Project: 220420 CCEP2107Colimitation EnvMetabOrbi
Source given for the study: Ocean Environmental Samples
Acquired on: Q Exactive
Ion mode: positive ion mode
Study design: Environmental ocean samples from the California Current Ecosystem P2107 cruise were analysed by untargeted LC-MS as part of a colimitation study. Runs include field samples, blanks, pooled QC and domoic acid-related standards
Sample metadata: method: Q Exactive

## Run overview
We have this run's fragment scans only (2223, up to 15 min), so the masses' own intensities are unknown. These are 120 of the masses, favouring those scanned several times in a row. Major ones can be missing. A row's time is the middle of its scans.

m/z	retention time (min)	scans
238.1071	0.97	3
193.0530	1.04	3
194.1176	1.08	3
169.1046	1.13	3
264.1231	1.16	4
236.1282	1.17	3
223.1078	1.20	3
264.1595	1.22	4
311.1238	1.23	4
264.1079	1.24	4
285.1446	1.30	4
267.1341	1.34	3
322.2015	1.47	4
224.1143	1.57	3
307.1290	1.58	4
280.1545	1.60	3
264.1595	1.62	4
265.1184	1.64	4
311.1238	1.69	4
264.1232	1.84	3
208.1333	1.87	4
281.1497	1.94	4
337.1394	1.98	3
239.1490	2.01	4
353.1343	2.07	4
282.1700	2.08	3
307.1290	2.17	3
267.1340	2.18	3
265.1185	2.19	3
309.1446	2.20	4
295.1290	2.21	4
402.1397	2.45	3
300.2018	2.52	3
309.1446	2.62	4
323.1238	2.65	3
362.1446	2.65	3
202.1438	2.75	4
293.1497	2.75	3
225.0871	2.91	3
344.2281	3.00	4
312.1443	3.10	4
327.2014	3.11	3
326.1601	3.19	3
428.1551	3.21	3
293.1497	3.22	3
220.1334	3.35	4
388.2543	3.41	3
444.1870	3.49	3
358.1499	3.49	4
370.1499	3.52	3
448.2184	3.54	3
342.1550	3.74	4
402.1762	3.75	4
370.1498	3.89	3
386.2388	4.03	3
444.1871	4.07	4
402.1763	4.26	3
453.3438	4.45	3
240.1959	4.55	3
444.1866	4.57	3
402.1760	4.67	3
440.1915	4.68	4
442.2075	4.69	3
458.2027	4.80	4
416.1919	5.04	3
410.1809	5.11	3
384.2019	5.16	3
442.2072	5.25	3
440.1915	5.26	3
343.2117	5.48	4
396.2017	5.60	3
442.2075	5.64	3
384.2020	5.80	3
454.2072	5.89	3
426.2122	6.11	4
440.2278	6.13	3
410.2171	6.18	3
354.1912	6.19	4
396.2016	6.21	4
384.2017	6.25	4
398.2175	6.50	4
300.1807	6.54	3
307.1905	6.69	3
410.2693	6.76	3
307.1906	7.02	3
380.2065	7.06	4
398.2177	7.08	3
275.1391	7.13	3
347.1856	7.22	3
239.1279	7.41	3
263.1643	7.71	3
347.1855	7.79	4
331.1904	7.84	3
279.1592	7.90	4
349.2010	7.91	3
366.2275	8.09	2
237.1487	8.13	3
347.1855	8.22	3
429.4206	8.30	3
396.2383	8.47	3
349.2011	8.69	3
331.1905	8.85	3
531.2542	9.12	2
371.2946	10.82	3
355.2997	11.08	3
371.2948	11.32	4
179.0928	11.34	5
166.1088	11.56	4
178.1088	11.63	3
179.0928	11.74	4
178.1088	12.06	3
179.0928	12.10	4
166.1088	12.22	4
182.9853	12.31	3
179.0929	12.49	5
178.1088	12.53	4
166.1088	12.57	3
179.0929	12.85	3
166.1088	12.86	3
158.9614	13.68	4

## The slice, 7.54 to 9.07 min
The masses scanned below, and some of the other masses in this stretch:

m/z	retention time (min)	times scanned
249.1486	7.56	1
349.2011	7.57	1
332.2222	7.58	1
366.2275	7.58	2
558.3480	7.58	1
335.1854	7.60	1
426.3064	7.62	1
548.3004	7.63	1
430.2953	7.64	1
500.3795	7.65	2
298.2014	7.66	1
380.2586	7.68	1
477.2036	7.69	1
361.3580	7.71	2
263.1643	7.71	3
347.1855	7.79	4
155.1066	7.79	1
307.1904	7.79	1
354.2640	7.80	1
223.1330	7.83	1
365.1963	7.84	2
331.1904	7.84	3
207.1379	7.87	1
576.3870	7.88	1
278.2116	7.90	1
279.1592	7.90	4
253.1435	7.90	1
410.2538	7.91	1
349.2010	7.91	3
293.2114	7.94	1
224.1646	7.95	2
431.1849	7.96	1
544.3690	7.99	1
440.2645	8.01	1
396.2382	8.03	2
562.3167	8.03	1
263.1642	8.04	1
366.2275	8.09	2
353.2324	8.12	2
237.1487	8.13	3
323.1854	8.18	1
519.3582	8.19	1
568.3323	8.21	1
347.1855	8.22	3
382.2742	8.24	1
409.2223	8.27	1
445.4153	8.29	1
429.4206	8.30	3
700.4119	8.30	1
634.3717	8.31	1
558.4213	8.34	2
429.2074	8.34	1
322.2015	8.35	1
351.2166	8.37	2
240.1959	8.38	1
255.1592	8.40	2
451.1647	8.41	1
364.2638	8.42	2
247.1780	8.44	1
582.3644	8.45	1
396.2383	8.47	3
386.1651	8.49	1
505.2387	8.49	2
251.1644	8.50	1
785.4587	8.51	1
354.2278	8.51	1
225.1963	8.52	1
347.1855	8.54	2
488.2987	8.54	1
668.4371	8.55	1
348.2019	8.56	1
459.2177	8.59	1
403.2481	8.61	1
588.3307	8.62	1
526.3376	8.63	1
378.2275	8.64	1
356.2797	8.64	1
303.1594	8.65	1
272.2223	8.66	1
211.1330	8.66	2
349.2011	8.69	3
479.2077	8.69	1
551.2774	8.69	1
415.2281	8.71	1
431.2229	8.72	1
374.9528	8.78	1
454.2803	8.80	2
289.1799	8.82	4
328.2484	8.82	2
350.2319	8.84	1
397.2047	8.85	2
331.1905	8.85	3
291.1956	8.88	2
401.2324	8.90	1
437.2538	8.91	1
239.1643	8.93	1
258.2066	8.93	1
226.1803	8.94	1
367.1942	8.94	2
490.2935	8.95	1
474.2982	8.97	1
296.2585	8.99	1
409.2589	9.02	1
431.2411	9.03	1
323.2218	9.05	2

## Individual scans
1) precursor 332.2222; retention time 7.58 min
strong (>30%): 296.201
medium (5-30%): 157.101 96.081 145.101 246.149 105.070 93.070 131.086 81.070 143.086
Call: Ion formula C20H30NO3+; adduct and structure open. Estimated probability 1.00.
Assigned peaks:
  81.070: C6H9+
  93.070: C7H9+
  96.081: C6H10N+
  105.070: C8H9+
  131.086: C10H11+
  143.086: C11H11+
  145.101: C11H13+
  157.101: C12H13+
  246.149: C15H20NO2+ (loss of C5H10O)
  296.201: C20H26NO+ (loss of 2 H2O)

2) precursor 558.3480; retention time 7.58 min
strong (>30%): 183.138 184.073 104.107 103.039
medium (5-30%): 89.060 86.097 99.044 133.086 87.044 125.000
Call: Small ions: 133.086 C6H13O3+, 104.107 C5H14NO+, 103.039 C4H7O3+, 99.044 C5H7O2+, 89.060 C4H9O2+, 87.044 C4H7O2+, 86.097 C5H12N+. No formula scored well. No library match.

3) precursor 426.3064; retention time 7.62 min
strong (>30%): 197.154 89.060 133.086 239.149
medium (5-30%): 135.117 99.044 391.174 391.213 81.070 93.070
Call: Likely formula C20H40O8 ([M+NH4]+, ion C20H44NO8+). Estimated probability 0.95.
Assigned peaks:
  81.070: C6H9+
  89.060: C4H9O2+
  93.070: C7H9+
  99.044: C5H7O2+
  133.086: C6H13O3+
  135.117: C10H15+
  197.154: C12H21O2+
  239.149: C10H23O6+

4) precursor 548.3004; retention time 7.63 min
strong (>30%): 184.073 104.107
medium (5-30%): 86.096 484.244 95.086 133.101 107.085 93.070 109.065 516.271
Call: Small ions: 133.101 C10H13+, 109.065 C7H9O+, 107.085 C8H11+, 104.107 C5H14NO+, 95.086 C7H11+, 93.070 C7H9+, 86.096 C5H12N+. Candidate ion formulas, none certain: C33H42NO6+ 0.29. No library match.

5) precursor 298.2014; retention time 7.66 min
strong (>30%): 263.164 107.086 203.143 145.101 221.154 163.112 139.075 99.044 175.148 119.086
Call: Ion formula C16H28NO4+; adduct and structure open. Estimated probability 1.00.
Assigned peaks:
  99.044: C5H7O2+
  107.086: C8H11+
  119.086: C9H11+
  139.075: C8H11O2+
  145.101: C11H13+
  163.112: C11H15O+
  175.148: C13H19+
  203.143: C14H19O+
  221.154: C14H21O2+ (loss of C2H7NO2)
  263.164: C16H23O3+ (loss of H2O + NH3)

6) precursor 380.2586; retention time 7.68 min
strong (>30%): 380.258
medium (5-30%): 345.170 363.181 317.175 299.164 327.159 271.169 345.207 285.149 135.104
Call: No formula scored well. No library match.

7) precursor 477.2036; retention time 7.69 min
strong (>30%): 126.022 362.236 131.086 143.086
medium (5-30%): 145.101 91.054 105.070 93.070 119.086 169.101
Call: Small ions: 169.101 C13H13+, 145.101 C11H13+, 143.086 C11H11+, 131.086 C10H11+, 119.086 C9H11+, 105.070 C8H9+, 93.070 C7H9+, 91.054 C7H7+. No formula scored well. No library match.

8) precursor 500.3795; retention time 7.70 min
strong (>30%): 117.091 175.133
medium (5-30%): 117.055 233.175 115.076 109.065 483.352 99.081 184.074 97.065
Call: [M+NH4]+ of C24H50O9; best candidate, uncertain: PPG (8), CC(O)COC(C)COC(C)COC(C)COC(C)COC(C)COC(C)COC(C)CO. Estimated probability 0.70. Likely class: Organooxygen compounds.
Assigned peaks:
  97.065: C6H9O+
  99.081: C6H11O+
  109.065: C7H9O+
  115.076: C6H11O2+
  117.055: C5H9O3+
  117.091: C6H13O2+
  175.133: C9H19O3+
  233.175: C12H25O4+
  483.352: C24H51O9+ (loss of NH3)
Possible structures for C24H50O9 [M+NH4]+ (probability):
  0.70 PPG (8), CC(O)COC(C)COC(C)COC(C)COC(C)COC(C)COC(C)COC(C)CO
  0.05 OCCCOCCCOCCCOCCCOCCCOCCCOCCCOCCCO
  0.04 CC(O)COC(C)COC(C)COC(C)COCC(C)OCC(C)OCC(C)OCC(C)O
  0.21 other

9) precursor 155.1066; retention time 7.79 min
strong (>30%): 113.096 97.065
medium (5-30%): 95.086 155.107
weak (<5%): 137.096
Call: Ion formula C9H15O2+; adduct and structure open. Estimated probability 1.00.
Assigned peaks:
  95.086: C7H11+ (loss of C2H4O2)
  97.065: C6H9O+ (loss of C3H6O)
  113.096: C7H13O+ (loss of C2H2O)
  155.107: C9H15O2+ (precursor)

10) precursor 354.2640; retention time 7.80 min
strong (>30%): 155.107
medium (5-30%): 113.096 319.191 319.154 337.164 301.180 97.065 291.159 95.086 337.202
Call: Likely formula C20H32O4 ([M+NH4]+, ion C20H36NO4+). Estimated probability 0.74.
Assigned peaks:
  95.086: C7H11+
  97.065: C6H9O+
  113.096: C7H13O+
  155.107: C9H15O2+

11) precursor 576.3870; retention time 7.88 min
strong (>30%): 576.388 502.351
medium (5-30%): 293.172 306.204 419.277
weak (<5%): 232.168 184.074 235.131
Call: Likely formula C31H55NO7 ([M+Na]+, ion C31H55NNaO7+). Estimated probability 0.94.
Assigned peaks:
  232.168: C13H23NNaO+
  235.131: C12H20NaO3+
  293.172: C15H26NaO4+
  306.204: C16H29NNaO3+
  419.277: C23H40NaO5+
  502.351: C28H49NNaO5+ (loss of C3H6O2)
  576.388: C31H55NNaO7+ (precursor)
Possible structures for C31H55NO7 [M+Na]+ (probability):
  0.06 CCC(=O)OC(CC(OC)C(C)CCC(OC(=O)C1CCCC1)C(C)C(OC)C(C)C=CN(C)C=O)C(C)C
  0.04 CCC(=O)OC(CC(OC)C(C)CCC(OC(=O)C(C)C)C(C)C(OC)C(C)C=CN1CCCC1=O)C(C)C
  0.90 other

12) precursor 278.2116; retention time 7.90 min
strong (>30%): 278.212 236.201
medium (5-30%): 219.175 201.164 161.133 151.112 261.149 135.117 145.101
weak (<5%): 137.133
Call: Likely formula C17H27NO2 ([M+H]+, ion C17H28NO2+). Estimated probability 0.90.
Assigned peaks:
  135.117: C10H15+
  137.133: C10H17+
  145.101: C11H13+
  151.112: C10H15O+
  161.133: C12H17+
  201.164: C15H21+ (loss of C2H7NO2)
  219.175: C15H23O+ (loss of C2H5NO)
  236.201: C15H26NO+ (loss of C2H2O)
  278.212: C17H28NO2+ (precursor)

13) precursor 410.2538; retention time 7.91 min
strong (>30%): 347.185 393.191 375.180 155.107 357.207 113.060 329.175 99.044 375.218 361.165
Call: Likely formula C22H32O6 ([M+NH4]+, ion C22H36NO6+). Estimated probability 0.93.
Assigned peaks:
  99.044: C5H7O2+
  113.060: C6H9O2+
  155.107: C9H15O2+
  329.175: C20H25O4+
  347.185: C20H27O5+
  357.207: C22H29O4+ (loss of 2 H2O + NH3)

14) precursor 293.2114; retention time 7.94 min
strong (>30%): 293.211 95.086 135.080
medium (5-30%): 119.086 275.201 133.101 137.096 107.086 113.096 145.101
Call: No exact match. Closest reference: Isopetasol, CC(C)=C1CC2(C)C(=CC1=O)CCC(O)C2C ([M+H]+ 235.1693), shifted by +58.0419 (+C3H6O). So [M+H]+ of C18H28O3. The scaffold is a hypothesis.
Assigned peaks:
  95.086: C7H11+
  107.086: C8H11+
  113.096: C7H13O+
  119.086: C9H11+
  133.101: C10H13+
  135.080: C9H11O+
  137.096: C9H13O+
  145.101: C11H13+
  275.201: C18H27O2+ (loss of H2O)
  293.211: C18H29O3+ (precursor)

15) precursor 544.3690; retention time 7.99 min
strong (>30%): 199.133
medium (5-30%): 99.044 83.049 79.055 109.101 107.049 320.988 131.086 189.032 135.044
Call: Likely formula C25H50O11 ([M+NH4]+, ion C25H54NO11+). A better scan would help confirm this. Estimated probability 0.90.
Assigned peaks:
  79.055: C6H7+
  83.049: C5H7O+
  99.044: C5H7O2+
  107.049: C7H7O+
  109.101: C8H13+
  131.086: C10H11+
  135.044: C8H7O2+
  199.133: C11H19O3+

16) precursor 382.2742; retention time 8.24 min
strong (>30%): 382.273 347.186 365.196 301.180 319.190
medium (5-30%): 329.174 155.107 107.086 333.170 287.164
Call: Small ions: 155.107 C9H15O2+, 107.086 C8H11+. No formula scored well. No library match.

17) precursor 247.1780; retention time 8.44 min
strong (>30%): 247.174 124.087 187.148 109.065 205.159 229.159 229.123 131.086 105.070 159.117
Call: Small ions: 109.065 C7H9O+. No formula scored well. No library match.

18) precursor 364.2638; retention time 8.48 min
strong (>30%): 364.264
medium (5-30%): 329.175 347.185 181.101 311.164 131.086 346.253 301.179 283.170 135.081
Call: Neutral losses: H2O to 346.253. Small ions: 135.081 C9H11O+, 131.086 C10H11+. No formula scored well. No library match.

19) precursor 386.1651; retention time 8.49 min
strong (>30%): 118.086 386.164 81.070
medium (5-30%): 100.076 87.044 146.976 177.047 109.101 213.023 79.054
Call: Small ions: 118.086 C5H12NO2+, 109.101 C8H13+, 100.076 C5H10NO+, 87.044 C4H7O2+, 81.070 C6H9+, 79.054 C6H7+. Candidate ion formulas, none certain: C20H30Cl2NO2+ 0.29. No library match.

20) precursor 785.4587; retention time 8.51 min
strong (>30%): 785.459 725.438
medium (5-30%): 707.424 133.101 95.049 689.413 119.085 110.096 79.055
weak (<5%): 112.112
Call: Neutral losses: C2H4O2 to 725.438. Small ions: 133.101 C10H13+, 119.085 C9H11+, 112.112 C7H14N+, 110.096 C7H12N+, 95.049 C6H7O+, 79.055 C6H7+. No formula scored well. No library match.

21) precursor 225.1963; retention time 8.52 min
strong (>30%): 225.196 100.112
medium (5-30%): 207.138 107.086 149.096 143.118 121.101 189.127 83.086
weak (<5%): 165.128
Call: [M+H]+ of C13H24N2O; best candidate, uncertain: Dicyclohexylurea, O=C(NC1CCCCC1)NC1CCCCC1. Estimated probability 0.69.
Assigned peaks:
  83.086: C6H11+
  100.112: C6H14N+
  107.086: C8H11+
  121.101: C9H13+
  143.118: C7H15N2O+ (loss of C6H10)
  165.128: C11H17O+ (loss of C2H8N2)
  225.196: C13H25N2O+ (precursor)
Possible structures for C13H24N2O [M+H]+ (probability):
  0.69 Dicyclohexylurea, O=C(NC1CCCCC1)NC1CCCCC1
  0.31 other

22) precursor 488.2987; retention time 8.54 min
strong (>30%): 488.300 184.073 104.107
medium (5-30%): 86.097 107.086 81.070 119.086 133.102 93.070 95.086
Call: Candidate ion formulas, none certain: C21H47NO9P+ 0.74. Top candidate: [M+H]+ of C21H46NO9P. If C21H47NO9P+: assigned product ions: 184.073 C5H15NO4P+, 133.102 C10H13+, 119.086 C9H11+, 107.086 C8H11+, 104.107 C5H14NO+, 95.086 C7H11+, 93.070 C7H9+, 86.097 C5H12N+, 81.070 C6H9+. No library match.

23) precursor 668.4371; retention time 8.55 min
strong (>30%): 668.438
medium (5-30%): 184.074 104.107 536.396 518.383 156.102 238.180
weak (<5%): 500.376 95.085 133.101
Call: Neutral losses: C5H8O4 to 536.396. Small ions: 156.102 C8H14NO2+, 133.101 C10H13+, 104.107 C5H14NO+, 95.085 C7H11+. No formula scored well. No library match.

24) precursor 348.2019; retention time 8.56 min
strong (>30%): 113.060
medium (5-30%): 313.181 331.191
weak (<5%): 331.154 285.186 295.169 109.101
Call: [M+NH4]+ of C16H26O7; a weak lead is Tetraethylene glycol dimethacrylate, C=C(C)C(=O)OCCOCCOCCOCCOC(=O)C(=C)C or something close to it. Estimated probability 0.51.
Assigned peaks:
  113.060: C6H9O2+
Possible structures for C16H26O7 [M+NH4]+ (probability):
  0.34 Tetraethylene glycol dimethacrylate, C=C(C)C(=O)OCCOCCOCCOCCOC(=O)C(=C)C
  0.04 CC=CC(=O)OCCOCCOCCOCCOC(=O)C=CC
  0.62 other

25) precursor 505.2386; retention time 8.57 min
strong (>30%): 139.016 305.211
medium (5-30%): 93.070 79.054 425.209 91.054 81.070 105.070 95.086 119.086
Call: Small ions: 119.086 C9H11+, 105.070 C8H9+, 95.086 C7H11+, 93.070 C7H9+, 91.054 C7H7+, 81.070 C6H9+, 79.054 C6H7+. No formula scored well. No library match.

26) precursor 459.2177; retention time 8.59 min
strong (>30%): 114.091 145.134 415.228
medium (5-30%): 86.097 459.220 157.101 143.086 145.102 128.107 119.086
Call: Ion formula probably C23H37Cl2N2O3+. Estimated probability 0.65.
Assigned peaks:
  86.097: C5H12N+
  114.091: C6H12NO+
  119.086: C9H11+
  128.107: C7H14NO+
  143.086: C11H11+
  145.102: C11H13+
  145.134: C7H17N2O+
  157.101: C12H13+
  415.228: C22H37Cl2N2O+ (loss of CO2)
  459.220: C23H37Cl2N2O3+ (precursor)

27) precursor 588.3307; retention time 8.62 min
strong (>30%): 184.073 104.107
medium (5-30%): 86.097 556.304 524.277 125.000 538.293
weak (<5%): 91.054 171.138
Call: Ion formula probably C29H51NO9P+. Estimated probability 0.87.
Assigned peaks:
  86.097: C5H12N+
  104.107: C5H14NO+
  125.000: C2H6O4P+
  184.073: C5H15NO4P+
  524.277: C27H43NO7P+
  538.293: C28H45NO7P+
  556.304: C28H47NO8P+ (loss of CH4O)

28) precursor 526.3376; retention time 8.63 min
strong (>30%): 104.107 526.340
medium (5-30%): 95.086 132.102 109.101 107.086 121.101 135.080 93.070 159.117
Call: Ion formula probably C28H48NO8+. Estimated probability 0.73.
Assigned peaks:
  93.070: C7H9+
  95.086: C7H11+
  104.107: C5H14NO+
  107.086: C8H11+
  109.101: C8H13+
  121.101: C9H13+
  132.102: C6H14NO2+
  135.080: C9H11O+
  159.117: C12H15+
  526.340: C28H48NO8+ (precursor)

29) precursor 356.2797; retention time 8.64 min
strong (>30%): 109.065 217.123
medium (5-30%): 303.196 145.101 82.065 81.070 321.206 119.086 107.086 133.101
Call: Likely formula C20H34O4 ([M+NH4]+, ion C20H38NO4+). Estimated probability 0.89.
Assigned peaks:
  81.070: C6H9+
  107.086: C8H11+
  109.065: C7H9O+
  119.086: C9H11+
  133.101: C10H13+
  145.101: C11H13+

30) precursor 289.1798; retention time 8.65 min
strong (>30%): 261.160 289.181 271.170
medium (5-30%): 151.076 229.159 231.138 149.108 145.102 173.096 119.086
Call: Ion formula C18H25O3+; adduct and structure open. Estimated probability 1.00.
Assigned peaks:
  119.086: C9H11+
  145.102: C11H13+
  151.076: C9H11O2+
  173.096: C12H13O+
  229.159: C16H21O+ (loss of C2H4O2)
  231.138: C15H19O2+ (loss of C3H6O)
  271.170: C18H23O2+ (loss of H2O)
  289.181: C18H25O3+ (precursor)

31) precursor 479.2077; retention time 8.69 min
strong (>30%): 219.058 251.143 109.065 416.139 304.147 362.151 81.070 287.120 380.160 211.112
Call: Small ions: 109.065 C7H9O+, 81.070 C6H9+. No formula scored well. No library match.

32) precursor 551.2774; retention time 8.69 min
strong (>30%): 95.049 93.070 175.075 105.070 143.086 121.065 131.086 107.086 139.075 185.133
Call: Small ions: 143.086 C11H11+, 139.075 C8H11O2+, 131.086 C10H11+, 121.065 C8H9O+, 107.086 C8H11+, 105.070 C8H9+, 95.049 C6H7O+, 93.070 C7H9+. Candidate ion formulas, none certain: C29H44O8P+ 0.37. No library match. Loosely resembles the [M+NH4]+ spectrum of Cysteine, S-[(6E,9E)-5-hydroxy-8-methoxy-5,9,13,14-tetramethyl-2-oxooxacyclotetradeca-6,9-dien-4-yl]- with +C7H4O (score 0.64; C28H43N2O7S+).

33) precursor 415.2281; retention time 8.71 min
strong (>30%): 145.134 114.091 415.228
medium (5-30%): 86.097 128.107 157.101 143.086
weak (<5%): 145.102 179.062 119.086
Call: Small ions: 157.101 C12H13+, 145.134 C7H17N2O+, 143.086 C11H11+, 128.107 C7H14NO+, 114.091 C6H12NO+, 86.097 C5H12N+. No formula scored well. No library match.

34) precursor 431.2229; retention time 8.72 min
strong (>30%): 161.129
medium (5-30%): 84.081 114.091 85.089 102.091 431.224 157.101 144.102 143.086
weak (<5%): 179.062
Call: Small ions: 161.129 C7H17N2O2+, 157.101 C12H13+, 144.102 C7H14NO2+, 143.086 C11H11+, 114.091 C6H12NO+, 102.091 C5H12NO+, 84.081 C5H10N+. Candidate ion formulas, none certain: C22H37Cl2N2O2+ 0.09. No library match.

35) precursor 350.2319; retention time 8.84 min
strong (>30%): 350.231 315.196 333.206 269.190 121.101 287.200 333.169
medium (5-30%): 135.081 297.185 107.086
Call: Ion formula probably C20H32NO4+. Estimated probability 0.80.
Assigned peaks:
  107.086: C8H11+
  121.101: C9H13+
  135.081: C9H11O+
  269.190: C19H25O+
  287.200: C19H27O2+ (loss of CH5NO2)
  297.185: C20H25O2+ (loss of 2 H2O + NH3)
  315.196: C20H27O3+ (loss of H2O + NH3)
  333.206: C20H29O4+ (loss of NH3)
  350.231: C20H32NO4+ (precursor)

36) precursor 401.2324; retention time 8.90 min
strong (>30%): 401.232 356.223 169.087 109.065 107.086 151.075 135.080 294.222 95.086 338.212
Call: Ion formula C24H33O5+; adduct and structure open. Estimated probability 1.00.
Assigned peaks:
  95.086: C7H11+
  107.086: C8H11+
  109.065: C7H9O+
  135.080: C9H11O+
  151.075: C9H11O2+
  169.087: C9H13O3+
  401.232: C24H33O5+ (precursor)

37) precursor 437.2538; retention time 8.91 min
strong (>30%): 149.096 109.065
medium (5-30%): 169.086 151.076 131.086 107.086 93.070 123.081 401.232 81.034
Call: Likely formula C24H36O7 ([M+H]+, ion C24H37O7+). Estimated probability 0.80.
Assigned peaks:
  81.034: C5H5O+
  93.070: C7H9+
  107.086: C8H11+
  109.065: C7H9O+
  123.081: C8H11O+
  131.086: C10H11+
  149.096: C10H13O+
  151.076: C9H11O2+
  169.086: C9H13O3+
  401.232: C24H33O5+ (loss of 2 H2O)

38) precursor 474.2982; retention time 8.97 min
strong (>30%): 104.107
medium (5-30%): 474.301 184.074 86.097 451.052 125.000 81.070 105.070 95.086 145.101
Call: Ion formula probably C24H45NO6P+. A better scan would help confirm this. Estimated probability 0.72.
Assigned peaks:
  81.070: C6H9+
  86.097: C5H12N+
  95.086: C7H11+
  104.107: C5H14NO+
  105.070: C8H9+
  125.000: C2H6O4P+
  145.101: C11H13+
  184.074: C5H15NO4P+
  474.301: C24H45NO6P+ (precursor)

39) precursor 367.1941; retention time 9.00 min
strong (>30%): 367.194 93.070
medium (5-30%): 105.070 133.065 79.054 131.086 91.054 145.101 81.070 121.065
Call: Formula only (level 4): ion C20H31O4S+; adduct uncertain.
Assigned peaks:
  79.054: C6H7+
  81.070: C6H9+
  91.054: C7H7+
  93.070: C7H9+
  105.070: C8H9+
  121.065: C8H9O+
  131.086: C10H11+
  133.065: C9H9O+
  145.101: C11H13+
  367.194: C20H31O4S+ (precursor)

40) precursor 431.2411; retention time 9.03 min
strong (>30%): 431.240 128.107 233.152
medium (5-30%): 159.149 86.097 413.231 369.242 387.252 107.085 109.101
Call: Neutral losses: H2O to 413.231, CO2 to 387.252. Small ions: 159.149 C8H19N2O+, 128.107 C7H14NO+, 109.101 C8H13+, 107.085 C8H11+, 86.097 C5H12N+. No formula scored well. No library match.

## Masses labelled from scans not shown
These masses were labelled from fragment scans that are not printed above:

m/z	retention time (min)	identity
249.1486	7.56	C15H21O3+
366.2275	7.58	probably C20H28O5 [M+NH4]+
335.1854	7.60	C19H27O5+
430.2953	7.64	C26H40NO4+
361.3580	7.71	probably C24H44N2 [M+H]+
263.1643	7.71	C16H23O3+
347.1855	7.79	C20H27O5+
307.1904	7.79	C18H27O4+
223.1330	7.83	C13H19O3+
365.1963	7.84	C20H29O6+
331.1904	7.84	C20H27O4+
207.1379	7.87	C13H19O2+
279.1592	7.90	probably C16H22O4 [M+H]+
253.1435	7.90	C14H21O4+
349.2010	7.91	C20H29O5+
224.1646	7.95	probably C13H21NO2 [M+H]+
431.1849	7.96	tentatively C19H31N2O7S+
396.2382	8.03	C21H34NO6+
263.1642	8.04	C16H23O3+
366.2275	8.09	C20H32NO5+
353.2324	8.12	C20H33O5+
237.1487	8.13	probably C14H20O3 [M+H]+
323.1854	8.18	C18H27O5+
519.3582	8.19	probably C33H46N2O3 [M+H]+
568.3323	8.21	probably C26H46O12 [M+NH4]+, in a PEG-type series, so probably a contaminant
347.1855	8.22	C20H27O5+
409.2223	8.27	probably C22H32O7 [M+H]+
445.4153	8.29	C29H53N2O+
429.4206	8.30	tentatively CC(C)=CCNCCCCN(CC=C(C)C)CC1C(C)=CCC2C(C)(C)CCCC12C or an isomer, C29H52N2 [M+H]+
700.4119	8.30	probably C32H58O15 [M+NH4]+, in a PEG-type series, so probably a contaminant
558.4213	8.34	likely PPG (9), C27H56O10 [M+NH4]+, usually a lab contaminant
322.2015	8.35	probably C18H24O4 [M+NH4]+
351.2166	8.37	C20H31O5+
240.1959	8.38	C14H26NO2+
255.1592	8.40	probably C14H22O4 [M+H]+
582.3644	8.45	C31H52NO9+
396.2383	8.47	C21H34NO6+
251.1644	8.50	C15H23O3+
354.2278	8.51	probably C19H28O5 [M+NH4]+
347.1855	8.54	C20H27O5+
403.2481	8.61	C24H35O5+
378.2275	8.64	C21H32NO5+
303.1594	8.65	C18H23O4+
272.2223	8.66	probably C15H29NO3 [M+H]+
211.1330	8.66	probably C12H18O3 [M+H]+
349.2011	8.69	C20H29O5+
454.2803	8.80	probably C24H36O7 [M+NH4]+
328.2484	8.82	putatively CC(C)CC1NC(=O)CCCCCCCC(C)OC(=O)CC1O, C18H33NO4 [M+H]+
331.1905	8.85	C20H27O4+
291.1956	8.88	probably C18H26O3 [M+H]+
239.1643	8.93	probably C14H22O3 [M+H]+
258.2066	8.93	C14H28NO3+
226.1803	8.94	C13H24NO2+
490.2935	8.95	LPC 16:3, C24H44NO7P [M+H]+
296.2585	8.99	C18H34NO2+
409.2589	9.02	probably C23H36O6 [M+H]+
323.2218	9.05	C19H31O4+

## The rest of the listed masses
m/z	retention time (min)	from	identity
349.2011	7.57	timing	probably [M+H]+ of the molecule that gives 366.2275 (C20H28O5)
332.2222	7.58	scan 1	C20H30NO3+
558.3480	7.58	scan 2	unknown
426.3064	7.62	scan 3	probably C20H40O8 [M+NH4]+
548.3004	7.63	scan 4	unknown
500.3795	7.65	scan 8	tentatively PPG (8), C24H50O9 [M+NH4]+, usually a lab contaminant
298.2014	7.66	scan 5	C16H28NO4+
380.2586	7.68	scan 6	unknown
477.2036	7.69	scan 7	unknown
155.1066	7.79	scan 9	C9H15O2+
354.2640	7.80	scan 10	probably C20H32O4 [M+NH4]+
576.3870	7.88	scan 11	probably C31H55NO7 [M+Na]+
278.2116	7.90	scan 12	probably C17H27NO2 [M+H]+
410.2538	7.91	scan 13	probably C22H32O6 [M+NH4]+
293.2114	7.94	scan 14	probably C18H28O3 [M+H]+
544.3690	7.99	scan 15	probably C25H50O11 [M+NH4]+
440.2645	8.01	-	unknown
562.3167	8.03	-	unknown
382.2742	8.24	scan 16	unknown
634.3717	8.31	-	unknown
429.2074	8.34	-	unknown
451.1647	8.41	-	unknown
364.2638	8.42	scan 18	unknown
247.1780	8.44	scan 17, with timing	probably [M+Na]+ of the molecule that gives 225.1963 (tentatively Dicyclohexylurea), usually a lab contaminant
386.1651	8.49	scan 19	unknown
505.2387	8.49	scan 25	unknown
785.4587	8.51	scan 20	unknown
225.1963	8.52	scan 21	tentatively Dicyclohexylurea, C13H24N2O [M+H]+, usually a lab contaminant
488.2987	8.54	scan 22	unknown
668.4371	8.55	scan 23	unknown
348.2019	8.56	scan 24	tentatively Tetraethylene glycol dimethacrylate or an isomer, C16H26O7 [M+NH4]+, usually a lab contaminant
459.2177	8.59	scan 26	tentatively C23H37Cl2N2O3+
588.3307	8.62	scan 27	tentatively C29H51NO9P+
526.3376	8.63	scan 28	tentatively C28H48NO8+
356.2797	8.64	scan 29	probably C20H34O4 [M+NH4]+
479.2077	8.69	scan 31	unknown
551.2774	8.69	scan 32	unknown
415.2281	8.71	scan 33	unknown
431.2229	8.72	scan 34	unknown
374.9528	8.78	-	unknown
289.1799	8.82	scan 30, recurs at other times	C18H25O3+ (perhaps background, or a peak's tail)
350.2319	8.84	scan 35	tentatively C20H32NO4+
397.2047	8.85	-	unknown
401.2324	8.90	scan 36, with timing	probably [M+H-2H2O]+ of the molecule that gives 437.2538 (C24H36O7)
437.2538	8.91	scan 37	probably C24H36O7 [M+H]+
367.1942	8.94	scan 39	C20H31O4S+
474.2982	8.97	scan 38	tentatively C24H45NO6P+
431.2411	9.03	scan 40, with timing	probably [M+Na]+ of the molecule that gives 409.2589 (C23H36O6)

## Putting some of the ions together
- At 7.58 min, 2 masses probably come from one molecule, C20H28O5: 366.2275 [M+NH4]+ and 349.2011 [M+H]+.
- At 8.52 min, 2 masses probably come from one molecule, tentatively Dicyclohexylurea (C13H24N2O), usually a lab contaminant: 225.1963 [M+H]+ and 247.1780 [M+Na]+.
- At 8.91 min, 2 masses probably come from one molecule, C24H36O7: 437.2538 [M+H]+ and 401.2324 [M+H-2H2O]+.
- At 9.02 min, 2 masses probably come from one molecule, C23H36O6: 409.2589 [M+H]+ and 431.2411 [M+Na]+.